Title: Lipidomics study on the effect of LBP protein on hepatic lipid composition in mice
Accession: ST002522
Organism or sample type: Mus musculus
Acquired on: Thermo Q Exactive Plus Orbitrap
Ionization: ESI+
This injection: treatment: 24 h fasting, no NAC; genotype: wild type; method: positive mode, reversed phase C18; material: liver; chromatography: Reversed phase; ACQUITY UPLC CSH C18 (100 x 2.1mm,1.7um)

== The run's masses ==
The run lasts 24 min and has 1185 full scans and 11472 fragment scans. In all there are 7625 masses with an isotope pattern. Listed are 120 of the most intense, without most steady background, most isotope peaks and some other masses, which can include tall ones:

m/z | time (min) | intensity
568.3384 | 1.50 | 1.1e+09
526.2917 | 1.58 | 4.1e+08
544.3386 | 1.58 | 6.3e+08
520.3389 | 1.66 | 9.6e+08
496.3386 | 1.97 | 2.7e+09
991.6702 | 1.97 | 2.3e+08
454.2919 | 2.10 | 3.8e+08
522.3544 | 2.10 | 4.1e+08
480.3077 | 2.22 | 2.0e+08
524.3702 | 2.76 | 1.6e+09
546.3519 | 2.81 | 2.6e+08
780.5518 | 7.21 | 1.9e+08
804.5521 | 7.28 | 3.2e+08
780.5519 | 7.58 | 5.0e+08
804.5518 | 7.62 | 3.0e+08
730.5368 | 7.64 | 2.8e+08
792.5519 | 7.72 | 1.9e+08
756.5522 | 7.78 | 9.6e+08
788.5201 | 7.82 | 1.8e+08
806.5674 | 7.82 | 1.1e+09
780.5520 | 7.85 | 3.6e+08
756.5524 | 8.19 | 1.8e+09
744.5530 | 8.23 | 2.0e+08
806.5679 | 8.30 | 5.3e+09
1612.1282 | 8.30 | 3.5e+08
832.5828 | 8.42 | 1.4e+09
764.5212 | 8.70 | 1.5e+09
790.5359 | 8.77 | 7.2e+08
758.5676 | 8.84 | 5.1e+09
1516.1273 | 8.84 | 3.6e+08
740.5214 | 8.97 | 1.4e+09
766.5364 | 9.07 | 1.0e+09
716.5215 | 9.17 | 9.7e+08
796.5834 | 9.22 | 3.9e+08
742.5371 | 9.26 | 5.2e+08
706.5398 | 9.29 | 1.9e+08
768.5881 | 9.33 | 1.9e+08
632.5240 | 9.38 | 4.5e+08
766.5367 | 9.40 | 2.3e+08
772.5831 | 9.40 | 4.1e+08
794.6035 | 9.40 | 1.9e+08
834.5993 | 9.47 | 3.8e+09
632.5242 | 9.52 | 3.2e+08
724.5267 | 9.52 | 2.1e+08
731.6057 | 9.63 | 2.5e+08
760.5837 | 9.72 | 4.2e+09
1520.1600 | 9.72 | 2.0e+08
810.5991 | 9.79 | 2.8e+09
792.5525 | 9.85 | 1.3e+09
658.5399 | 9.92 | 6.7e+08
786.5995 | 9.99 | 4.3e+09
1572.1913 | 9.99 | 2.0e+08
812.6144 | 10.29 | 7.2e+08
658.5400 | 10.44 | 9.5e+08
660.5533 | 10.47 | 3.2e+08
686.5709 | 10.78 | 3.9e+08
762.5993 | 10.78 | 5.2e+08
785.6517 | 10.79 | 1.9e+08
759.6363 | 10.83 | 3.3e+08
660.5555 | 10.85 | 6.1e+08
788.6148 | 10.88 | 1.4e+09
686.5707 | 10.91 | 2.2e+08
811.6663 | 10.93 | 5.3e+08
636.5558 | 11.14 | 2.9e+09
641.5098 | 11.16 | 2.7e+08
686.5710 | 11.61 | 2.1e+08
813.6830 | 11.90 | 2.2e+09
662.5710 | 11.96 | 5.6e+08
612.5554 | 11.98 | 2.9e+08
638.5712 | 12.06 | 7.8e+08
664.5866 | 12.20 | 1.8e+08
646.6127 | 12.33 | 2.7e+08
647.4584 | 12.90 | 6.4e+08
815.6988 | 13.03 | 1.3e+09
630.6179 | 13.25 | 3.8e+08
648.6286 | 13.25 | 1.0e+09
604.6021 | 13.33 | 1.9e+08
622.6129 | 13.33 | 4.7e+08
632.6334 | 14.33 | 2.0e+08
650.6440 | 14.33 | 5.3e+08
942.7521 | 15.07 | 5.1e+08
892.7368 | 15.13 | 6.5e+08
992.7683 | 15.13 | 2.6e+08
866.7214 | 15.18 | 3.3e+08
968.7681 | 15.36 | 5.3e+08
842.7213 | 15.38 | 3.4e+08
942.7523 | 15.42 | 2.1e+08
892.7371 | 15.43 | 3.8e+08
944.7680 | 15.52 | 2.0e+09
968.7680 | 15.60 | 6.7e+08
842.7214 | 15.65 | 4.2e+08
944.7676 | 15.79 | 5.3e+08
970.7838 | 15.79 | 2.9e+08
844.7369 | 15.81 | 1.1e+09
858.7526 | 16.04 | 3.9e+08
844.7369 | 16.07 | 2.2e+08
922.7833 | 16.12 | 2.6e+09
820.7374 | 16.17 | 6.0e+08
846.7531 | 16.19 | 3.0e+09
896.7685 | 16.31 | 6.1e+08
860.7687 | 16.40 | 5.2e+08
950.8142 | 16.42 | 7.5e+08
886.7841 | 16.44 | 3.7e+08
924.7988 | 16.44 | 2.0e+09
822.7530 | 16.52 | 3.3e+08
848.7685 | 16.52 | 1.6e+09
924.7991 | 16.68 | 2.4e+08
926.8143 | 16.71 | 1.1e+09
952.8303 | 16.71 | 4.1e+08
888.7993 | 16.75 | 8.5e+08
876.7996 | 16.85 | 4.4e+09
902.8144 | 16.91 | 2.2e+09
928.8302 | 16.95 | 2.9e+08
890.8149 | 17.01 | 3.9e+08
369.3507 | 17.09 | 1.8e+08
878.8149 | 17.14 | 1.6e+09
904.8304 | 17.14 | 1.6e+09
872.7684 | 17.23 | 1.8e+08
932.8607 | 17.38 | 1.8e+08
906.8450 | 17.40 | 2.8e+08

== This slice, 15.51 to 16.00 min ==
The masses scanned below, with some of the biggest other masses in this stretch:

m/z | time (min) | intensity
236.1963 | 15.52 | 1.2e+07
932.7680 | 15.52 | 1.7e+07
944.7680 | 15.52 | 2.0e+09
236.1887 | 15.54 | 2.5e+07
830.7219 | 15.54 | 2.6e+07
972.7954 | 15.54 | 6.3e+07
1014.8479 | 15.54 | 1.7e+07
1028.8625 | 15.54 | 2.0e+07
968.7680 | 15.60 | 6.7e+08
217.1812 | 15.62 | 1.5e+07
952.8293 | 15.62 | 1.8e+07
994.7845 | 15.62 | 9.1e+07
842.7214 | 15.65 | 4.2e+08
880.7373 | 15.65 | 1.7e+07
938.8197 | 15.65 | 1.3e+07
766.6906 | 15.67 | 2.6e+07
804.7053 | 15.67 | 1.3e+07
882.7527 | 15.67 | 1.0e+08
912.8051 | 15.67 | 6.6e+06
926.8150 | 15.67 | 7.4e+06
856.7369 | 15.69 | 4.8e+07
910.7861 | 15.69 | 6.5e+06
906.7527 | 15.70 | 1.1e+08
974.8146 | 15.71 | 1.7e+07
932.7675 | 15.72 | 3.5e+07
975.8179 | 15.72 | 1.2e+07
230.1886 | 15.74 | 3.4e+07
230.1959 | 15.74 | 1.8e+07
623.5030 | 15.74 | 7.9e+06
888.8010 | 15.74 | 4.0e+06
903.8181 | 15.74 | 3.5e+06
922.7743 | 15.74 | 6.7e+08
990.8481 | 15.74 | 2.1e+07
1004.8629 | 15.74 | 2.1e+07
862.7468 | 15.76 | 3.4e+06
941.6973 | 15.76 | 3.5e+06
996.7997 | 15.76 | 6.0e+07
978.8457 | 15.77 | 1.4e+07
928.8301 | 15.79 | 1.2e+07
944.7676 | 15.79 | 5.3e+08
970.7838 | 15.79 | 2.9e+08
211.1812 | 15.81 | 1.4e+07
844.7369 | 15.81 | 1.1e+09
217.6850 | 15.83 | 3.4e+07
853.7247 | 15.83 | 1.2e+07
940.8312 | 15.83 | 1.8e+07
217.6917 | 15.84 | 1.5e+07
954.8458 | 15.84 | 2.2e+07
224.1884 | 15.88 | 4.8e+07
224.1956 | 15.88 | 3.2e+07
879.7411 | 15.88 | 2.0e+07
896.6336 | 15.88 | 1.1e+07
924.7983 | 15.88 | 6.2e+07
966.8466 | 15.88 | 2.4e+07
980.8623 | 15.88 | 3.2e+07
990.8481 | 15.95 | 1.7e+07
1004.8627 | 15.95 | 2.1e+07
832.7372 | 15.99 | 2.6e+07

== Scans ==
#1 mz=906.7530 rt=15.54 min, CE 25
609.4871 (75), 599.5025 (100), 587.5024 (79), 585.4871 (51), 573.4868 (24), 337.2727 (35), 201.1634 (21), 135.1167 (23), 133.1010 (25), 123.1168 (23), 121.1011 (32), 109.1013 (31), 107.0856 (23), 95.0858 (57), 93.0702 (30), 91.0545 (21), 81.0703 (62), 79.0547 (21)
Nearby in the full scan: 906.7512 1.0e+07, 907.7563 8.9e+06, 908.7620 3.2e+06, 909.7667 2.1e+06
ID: Fragments: 609.4871 C40H65O4+, 599.5025 C39H67O4+, 587.5024 C38H67O4+, 81.0703 C6H9+. triacylglycerol; TG 55:8; C58H96O6; [M+NH4]+. Sum composition; the individual chains are not resolved.

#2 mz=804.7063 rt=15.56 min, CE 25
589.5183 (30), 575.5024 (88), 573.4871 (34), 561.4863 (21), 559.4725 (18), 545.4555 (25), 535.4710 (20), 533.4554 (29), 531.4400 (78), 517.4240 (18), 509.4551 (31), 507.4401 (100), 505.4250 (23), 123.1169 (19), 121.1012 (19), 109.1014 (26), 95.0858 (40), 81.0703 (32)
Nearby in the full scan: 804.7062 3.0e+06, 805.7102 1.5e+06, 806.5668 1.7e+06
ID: Fragment formulas: 575.5024 C37H67O4+, 531.4400 C34H59O4+, 507.4401 C32H59O4+, 95.0858 C7H11+. triacylglycerol; TG 47:3; C50H90O6; [M+NH4]+.

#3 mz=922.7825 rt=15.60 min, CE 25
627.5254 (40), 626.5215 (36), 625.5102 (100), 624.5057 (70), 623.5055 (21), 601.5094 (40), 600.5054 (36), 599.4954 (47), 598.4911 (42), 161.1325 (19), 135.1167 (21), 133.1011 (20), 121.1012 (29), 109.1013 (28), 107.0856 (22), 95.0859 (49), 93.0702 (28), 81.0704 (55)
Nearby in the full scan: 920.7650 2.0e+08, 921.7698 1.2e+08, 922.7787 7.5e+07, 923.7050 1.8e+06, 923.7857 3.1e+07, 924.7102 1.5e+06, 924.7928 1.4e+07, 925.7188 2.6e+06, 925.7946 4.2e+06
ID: Fragment formulas: 121.1012 C9H13+, 109.1013 C8H13+, 107.0856 C8H11+, 95.0859 C7H11+, 93.0702 C7H9+, 81.0704 C6H9+. Ion formula probably C59H104NO6+. Likely class: Glycerolipids.

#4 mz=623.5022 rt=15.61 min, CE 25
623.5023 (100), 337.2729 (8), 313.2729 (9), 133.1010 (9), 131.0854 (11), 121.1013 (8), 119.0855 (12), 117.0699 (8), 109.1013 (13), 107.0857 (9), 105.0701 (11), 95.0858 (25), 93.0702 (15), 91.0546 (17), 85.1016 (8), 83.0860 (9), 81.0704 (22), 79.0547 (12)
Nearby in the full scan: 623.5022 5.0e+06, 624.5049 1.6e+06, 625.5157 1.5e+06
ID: Fragment formulas: 95.0858 C7H11+, 91.0546 C7H7+, 81.0704 C6H9+. Ion C41H67O4+, likely [M+H-H2O]+ of C41H68O5; structure open. Likely class: Glycerolipids.

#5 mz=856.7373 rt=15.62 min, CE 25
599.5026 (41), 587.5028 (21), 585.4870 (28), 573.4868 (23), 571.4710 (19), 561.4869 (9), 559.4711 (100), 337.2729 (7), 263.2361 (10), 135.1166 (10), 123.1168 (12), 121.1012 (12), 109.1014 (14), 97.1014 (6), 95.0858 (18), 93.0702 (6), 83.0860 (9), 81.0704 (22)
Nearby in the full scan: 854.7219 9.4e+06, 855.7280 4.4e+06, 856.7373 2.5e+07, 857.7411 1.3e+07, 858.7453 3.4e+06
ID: Fragments: 599.5026 C39H67O4+, 559.4711 C36H63O4+. Lipid: TG 51:5 (C54H94O6, [M+NH4]+).

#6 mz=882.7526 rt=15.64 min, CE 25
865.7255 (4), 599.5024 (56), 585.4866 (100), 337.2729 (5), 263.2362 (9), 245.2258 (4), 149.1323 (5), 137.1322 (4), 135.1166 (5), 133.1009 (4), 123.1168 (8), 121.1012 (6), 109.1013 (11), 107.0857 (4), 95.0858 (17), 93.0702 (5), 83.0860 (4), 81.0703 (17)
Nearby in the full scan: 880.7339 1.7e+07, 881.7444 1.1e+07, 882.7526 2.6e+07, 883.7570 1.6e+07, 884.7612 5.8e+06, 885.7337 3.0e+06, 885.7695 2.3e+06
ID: Peaks explained: 599.5024 C39H67O4+, 585.4866 C38H65O4+, 123.1168 C9H15+, 109.1013 C8H13+, 95.0858 C7H11+, 81.0703 C6H9+. [M+NH4]+ of TG 53:6, C56H96O6 (rule-based lipid annotation).

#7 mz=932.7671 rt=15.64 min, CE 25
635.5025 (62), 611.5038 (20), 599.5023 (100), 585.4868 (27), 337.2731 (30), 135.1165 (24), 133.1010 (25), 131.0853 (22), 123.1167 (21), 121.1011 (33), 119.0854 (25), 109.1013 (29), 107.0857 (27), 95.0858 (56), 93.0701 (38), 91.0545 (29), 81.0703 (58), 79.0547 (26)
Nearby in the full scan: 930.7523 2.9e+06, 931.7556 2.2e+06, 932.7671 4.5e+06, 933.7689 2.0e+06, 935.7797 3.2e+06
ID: Fragment formulas: 635.5025 C42H67O4+, 599.5023 C39H67O4+, 121.1011 C9H13+, 95.0858 C7H11+, 93.0701 C7H9+, 81.0703 C6H9+. [M+NH4]+ of TG 57:9, C60H98O6 (rule-based lipid annotation).

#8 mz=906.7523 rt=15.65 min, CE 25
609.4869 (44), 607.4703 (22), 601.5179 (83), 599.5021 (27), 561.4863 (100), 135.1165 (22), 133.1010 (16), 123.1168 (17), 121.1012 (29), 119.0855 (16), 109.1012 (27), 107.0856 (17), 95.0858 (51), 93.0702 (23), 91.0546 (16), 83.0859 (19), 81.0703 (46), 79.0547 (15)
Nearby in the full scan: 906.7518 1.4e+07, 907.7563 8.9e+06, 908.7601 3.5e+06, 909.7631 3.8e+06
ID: Fragment formulas: 601.5179 C39H69O4+, 561.4863 C36H65O4+. triacylglycerol; TG 55:8; C58H96O6; [M+NH4]+. Only the total of carbons and double bonds is known.

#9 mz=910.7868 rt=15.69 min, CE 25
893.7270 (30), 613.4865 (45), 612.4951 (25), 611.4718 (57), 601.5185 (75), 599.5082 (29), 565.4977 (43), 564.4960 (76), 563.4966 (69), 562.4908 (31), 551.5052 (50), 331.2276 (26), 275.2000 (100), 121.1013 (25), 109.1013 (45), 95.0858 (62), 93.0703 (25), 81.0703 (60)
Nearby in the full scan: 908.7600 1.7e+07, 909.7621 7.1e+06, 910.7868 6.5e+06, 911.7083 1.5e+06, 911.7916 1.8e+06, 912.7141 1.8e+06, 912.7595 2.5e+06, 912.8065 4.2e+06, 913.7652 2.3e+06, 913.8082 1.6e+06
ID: Small ions: 121.1013 C9H13+, 109.1013 C8H13+, 95.0858 C7H11+, 93.0703 C7H9+, 81.0703 C6H9+.

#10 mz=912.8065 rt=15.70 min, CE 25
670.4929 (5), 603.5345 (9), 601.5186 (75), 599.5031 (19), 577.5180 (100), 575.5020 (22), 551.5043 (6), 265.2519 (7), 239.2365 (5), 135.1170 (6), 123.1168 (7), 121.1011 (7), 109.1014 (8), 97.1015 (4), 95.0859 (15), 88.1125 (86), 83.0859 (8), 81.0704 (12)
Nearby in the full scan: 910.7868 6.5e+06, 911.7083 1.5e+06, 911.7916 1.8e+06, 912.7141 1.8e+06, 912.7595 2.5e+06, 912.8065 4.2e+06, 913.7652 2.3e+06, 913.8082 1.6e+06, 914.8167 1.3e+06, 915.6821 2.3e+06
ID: Small ions: 109.1014 C8H13+, 95.0859 C7H11+, 88.1125 C5H14N+, 83.0859 C6H11+, 81.0704 C6H9+. The spectrum may be mixed.

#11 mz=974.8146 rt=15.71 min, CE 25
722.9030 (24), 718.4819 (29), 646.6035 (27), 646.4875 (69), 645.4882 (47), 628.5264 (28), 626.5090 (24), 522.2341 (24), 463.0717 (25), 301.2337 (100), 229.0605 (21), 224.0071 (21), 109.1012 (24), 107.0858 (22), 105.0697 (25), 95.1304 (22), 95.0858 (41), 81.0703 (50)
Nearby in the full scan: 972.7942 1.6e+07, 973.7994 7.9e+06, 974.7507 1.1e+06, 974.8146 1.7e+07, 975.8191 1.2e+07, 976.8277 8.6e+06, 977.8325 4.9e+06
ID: Fragments: 646.4875 C42H64NO4+, 645.4882 C43H65O4+, 109.1012 C8H13+, 105.0697 C8H9+, 95.0858 C7H11+, 81.0703 C6H9+. Ion formula probably C63H108NO6+.

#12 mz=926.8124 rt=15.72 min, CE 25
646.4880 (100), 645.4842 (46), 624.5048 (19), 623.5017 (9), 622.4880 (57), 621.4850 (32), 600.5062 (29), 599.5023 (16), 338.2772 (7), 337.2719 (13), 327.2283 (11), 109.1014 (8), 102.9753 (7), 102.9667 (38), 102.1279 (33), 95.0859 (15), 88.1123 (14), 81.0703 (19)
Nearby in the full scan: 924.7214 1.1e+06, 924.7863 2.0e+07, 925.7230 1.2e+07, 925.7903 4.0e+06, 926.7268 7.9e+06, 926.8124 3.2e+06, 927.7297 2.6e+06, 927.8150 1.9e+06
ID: Composition C59H108NO6+; not identified further. This scan alone may not settle the call. The spectrum may be mixed.

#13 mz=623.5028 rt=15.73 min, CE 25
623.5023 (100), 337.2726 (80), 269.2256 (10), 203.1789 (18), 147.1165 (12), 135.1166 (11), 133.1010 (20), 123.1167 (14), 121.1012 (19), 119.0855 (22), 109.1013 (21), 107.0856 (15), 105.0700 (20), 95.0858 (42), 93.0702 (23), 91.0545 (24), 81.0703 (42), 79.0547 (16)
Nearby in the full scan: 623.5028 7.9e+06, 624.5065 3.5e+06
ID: Assigned ions: 95.0858 C7H11+, 91.0545 C7H7+, 81.0703 C6H9+. Composition C41H67O4+; not identified further. Likely class: Glycerolipids.

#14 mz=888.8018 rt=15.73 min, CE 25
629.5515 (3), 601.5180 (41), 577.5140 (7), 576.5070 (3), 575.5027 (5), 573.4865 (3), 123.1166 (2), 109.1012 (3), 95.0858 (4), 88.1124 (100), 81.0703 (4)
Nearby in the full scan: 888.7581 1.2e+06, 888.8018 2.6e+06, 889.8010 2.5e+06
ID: Fragments: 601.5180 C39H69O4+, 575.5027 C37H67O4+. Ion formula probably C56H106NO6+.

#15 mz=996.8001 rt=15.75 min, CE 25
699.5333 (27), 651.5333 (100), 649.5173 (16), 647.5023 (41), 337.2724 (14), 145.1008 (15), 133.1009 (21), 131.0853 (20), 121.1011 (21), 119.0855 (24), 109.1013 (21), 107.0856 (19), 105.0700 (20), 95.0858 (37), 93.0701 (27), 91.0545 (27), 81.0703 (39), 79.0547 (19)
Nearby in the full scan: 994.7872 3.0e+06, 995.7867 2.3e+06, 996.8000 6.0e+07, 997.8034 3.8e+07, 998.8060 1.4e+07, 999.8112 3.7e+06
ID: Lipid: TG 62:12 (C65H102O6, [M+NH4]+).

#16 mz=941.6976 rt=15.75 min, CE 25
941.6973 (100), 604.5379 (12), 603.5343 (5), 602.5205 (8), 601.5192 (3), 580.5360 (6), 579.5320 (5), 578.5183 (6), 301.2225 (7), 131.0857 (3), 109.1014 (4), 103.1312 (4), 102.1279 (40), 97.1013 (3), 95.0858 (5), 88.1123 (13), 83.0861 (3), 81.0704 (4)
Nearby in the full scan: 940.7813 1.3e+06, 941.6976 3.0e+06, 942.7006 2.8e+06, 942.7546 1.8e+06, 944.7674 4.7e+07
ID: Composition C59H98KO6+; not identified further. This ion alone may not settle the call.

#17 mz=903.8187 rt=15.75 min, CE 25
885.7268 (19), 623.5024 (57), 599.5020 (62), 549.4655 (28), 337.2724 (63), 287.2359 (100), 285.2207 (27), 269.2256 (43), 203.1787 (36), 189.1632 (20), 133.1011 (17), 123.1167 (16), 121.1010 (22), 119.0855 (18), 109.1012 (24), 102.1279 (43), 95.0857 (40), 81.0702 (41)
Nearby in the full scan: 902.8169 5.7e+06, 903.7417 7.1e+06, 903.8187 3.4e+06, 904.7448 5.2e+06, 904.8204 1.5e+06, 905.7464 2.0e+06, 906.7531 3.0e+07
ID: Composition C57H108NO6+; not identified further. Likely class: Glycerolipids. The selected precursor is its M+1 isotope peak. The spectrum may be mixed.

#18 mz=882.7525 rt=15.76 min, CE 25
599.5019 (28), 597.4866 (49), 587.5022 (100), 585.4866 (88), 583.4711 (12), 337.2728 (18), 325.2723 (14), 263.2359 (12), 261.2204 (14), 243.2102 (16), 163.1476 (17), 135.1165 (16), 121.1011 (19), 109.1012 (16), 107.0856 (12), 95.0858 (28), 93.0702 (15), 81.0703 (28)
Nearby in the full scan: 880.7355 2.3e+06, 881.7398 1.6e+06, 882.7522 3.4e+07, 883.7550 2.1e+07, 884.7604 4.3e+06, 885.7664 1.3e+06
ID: Peaks explained: 587.5022 C38H67O4+, 585.4866 C38H65O4+. triacylglycerol; TG 53:6; C56H96O6; [M+NH4]+. Sum composition; the individual chains are not resolved.

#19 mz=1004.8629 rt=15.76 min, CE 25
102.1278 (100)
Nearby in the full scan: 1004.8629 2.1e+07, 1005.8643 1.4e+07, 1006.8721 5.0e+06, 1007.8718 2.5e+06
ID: Ion formula probably C65H114NO6+. This scan alone may not settle the call.

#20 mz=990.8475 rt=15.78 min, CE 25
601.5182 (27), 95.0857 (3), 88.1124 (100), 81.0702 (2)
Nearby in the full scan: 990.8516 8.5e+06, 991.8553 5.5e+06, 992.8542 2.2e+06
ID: Ion formula probably C64H112NO6+. This spectrum alone may not be enough to confirm it.

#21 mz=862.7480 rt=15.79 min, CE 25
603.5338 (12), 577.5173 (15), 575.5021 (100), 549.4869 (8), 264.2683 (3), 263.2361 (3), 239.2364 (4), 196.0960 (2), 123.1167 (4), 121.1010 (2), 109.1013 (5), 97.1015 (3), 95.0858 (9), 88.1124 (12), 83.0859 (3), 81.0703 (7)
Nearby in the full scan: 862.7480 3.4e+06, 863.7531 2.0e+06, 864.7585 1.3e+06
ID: Fragments: 603.5338 C39H71O4+, 575.5021 C37H67O4+, 95.0858 C7H11+. Ion C53H100NO7+, likely [M+NH4]+ of C53H96O7; structure open.

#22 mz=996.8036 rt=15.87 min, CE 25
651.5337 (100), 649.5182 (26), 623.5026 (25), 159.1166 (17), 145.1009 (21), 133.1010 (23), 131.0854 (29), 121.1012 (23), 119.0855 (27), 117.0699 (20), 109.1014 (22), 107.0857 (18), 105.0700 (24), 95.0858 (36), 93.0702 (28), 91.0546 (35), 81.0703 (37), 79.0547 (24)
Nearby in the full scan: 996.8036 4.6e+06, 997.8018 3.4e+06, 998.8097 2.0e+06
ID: Assigned ions: 651.5337 C43H71O4+, 95.0858 C7H11+, 81.0703 C6H9+. Level 3: TG 62:12 | C65H102O6 | [M+NH4]+.

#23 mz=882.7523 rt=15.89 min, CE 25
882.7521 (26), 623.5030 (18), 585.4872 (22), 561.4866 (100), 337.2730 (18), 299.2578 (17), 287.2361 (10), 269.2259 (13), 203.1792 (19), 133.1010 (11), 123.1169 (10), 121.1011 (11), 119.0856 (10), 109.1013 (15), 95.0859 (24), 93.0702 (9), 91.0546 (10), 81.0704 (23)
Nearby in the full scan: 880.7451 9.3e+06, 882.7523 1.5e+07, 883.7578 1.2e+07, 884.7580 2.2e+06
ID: Fragment formulas: 585.4872 C38H65O4+, 561.4866 C36H65O4+, 95.0859 C7H11+, 81.0704 C6H9+. Lipid: TG 53:6 (C56H96O6, [M+NH4]+). Only the total of carbons and double bonds is known.

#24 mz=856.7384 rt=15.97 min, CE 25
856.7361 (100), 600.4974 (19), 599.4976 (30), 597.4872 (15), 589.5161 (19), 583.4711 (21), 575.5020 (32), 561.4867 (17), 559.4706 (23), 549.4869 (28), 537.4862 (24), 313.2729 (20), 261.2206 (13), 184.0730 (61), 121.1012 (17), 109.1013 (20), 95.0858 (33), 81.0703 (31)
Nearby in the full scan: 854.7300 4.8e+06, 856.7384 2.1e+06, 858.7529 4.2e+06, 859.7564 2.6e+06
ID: Assigned ions: 575.5020 C37H67O4+, 95.0858 C7H11+. Level 4: C54H98NO6+.

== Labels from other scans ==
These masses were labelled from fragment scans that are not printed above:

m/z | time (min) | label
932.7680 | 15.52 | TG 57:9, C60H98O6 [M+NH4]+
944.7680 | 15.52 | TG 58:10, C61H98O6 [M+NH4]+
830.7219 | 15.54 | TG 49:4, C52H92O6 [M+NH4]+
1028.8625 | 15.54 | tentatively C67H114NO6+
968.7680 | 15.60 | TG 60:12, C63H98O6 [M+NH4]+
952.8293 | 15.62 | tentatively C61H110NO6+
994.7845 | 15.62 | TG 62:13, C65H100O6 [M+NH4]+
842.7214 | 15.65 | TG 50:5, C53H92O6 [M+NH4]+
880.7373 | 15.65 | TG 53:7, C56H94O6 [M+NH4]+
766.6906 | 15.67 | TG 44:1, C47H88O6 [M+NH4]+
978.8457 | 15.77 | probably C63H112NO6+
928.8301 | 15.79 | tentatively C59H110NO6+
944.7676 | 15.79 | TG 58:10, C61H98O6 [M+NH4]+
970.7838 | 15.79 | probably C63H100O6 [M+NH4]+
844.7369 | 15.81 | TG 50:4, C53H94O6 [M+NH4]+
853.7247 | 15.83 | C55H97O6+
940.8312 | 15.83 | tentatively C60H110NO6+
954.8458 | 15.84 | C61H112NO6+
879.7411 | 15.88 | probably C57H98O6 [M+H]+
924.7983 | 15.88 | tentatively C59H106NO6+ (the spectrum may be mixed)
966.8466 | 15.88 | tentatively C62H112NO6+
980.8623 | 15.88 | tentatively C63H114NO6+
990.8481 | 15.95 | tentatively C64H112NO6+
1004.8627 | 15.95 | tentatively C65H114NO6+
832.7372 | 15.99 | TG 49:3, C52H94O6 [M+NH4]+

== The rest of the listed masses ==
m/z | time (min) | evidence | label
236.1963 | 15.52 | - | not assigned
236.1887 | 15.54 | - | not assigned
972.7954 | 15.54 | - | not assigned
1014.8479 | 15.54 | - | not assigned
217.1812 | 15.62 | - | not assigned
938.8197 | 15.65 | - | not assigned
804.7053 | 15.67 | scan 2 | TG 47:3, C50H90O6 [M+NH4]+
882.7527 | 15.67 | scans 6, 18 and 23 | TG 53:6, C56H96O6 [M+NH4]+
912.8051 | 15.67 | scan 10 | not assigned
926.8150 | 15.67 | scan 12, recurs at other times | probably C59H108NO6+ (the spectrum may be mixed) (perhaps background, or a peak's tail)
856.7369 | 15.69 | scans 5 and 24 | TG 51:5, C54H94O6 [M+NH4]+
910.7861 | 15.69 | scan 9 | not assigned
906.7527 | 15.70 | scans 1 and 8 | TG 55:8, C58H96O6 [M+NH4]+
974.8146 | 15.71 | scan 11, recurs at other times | tentatively C63H108NO6+ (perhaps background, or a peak's tail)
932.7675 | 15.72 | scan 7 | TG 57:9, C60H98O6 [M+NH4]+
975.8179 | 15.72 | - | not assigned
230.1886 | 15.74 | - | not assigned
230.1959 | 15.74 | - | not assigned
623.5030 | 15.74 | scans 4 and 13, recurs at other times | probably C41H68O5 [M+H-H2O]+ (perhaps background, or a peak's tail)
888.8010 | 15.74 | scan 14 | tentatively C56H106NO6+
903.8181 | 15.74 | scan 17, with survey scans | probably an isotope peak of 902.8146
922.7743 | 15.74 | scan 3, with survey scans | probably an isotope peak of 920.7678, and not the ion that its scan alone suggests
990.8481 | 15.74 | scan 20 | tentatively C64H112NO6+
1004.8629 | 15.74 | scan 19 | tentatively C65H114NO6+
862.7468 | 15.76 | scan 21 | probably C53H96O7 [M+NH4]+
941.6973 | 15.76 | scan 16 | probably C59H98KO6+
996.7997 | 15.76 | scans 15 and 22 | TG 62:12, C65H102O6 [M+NH4]+
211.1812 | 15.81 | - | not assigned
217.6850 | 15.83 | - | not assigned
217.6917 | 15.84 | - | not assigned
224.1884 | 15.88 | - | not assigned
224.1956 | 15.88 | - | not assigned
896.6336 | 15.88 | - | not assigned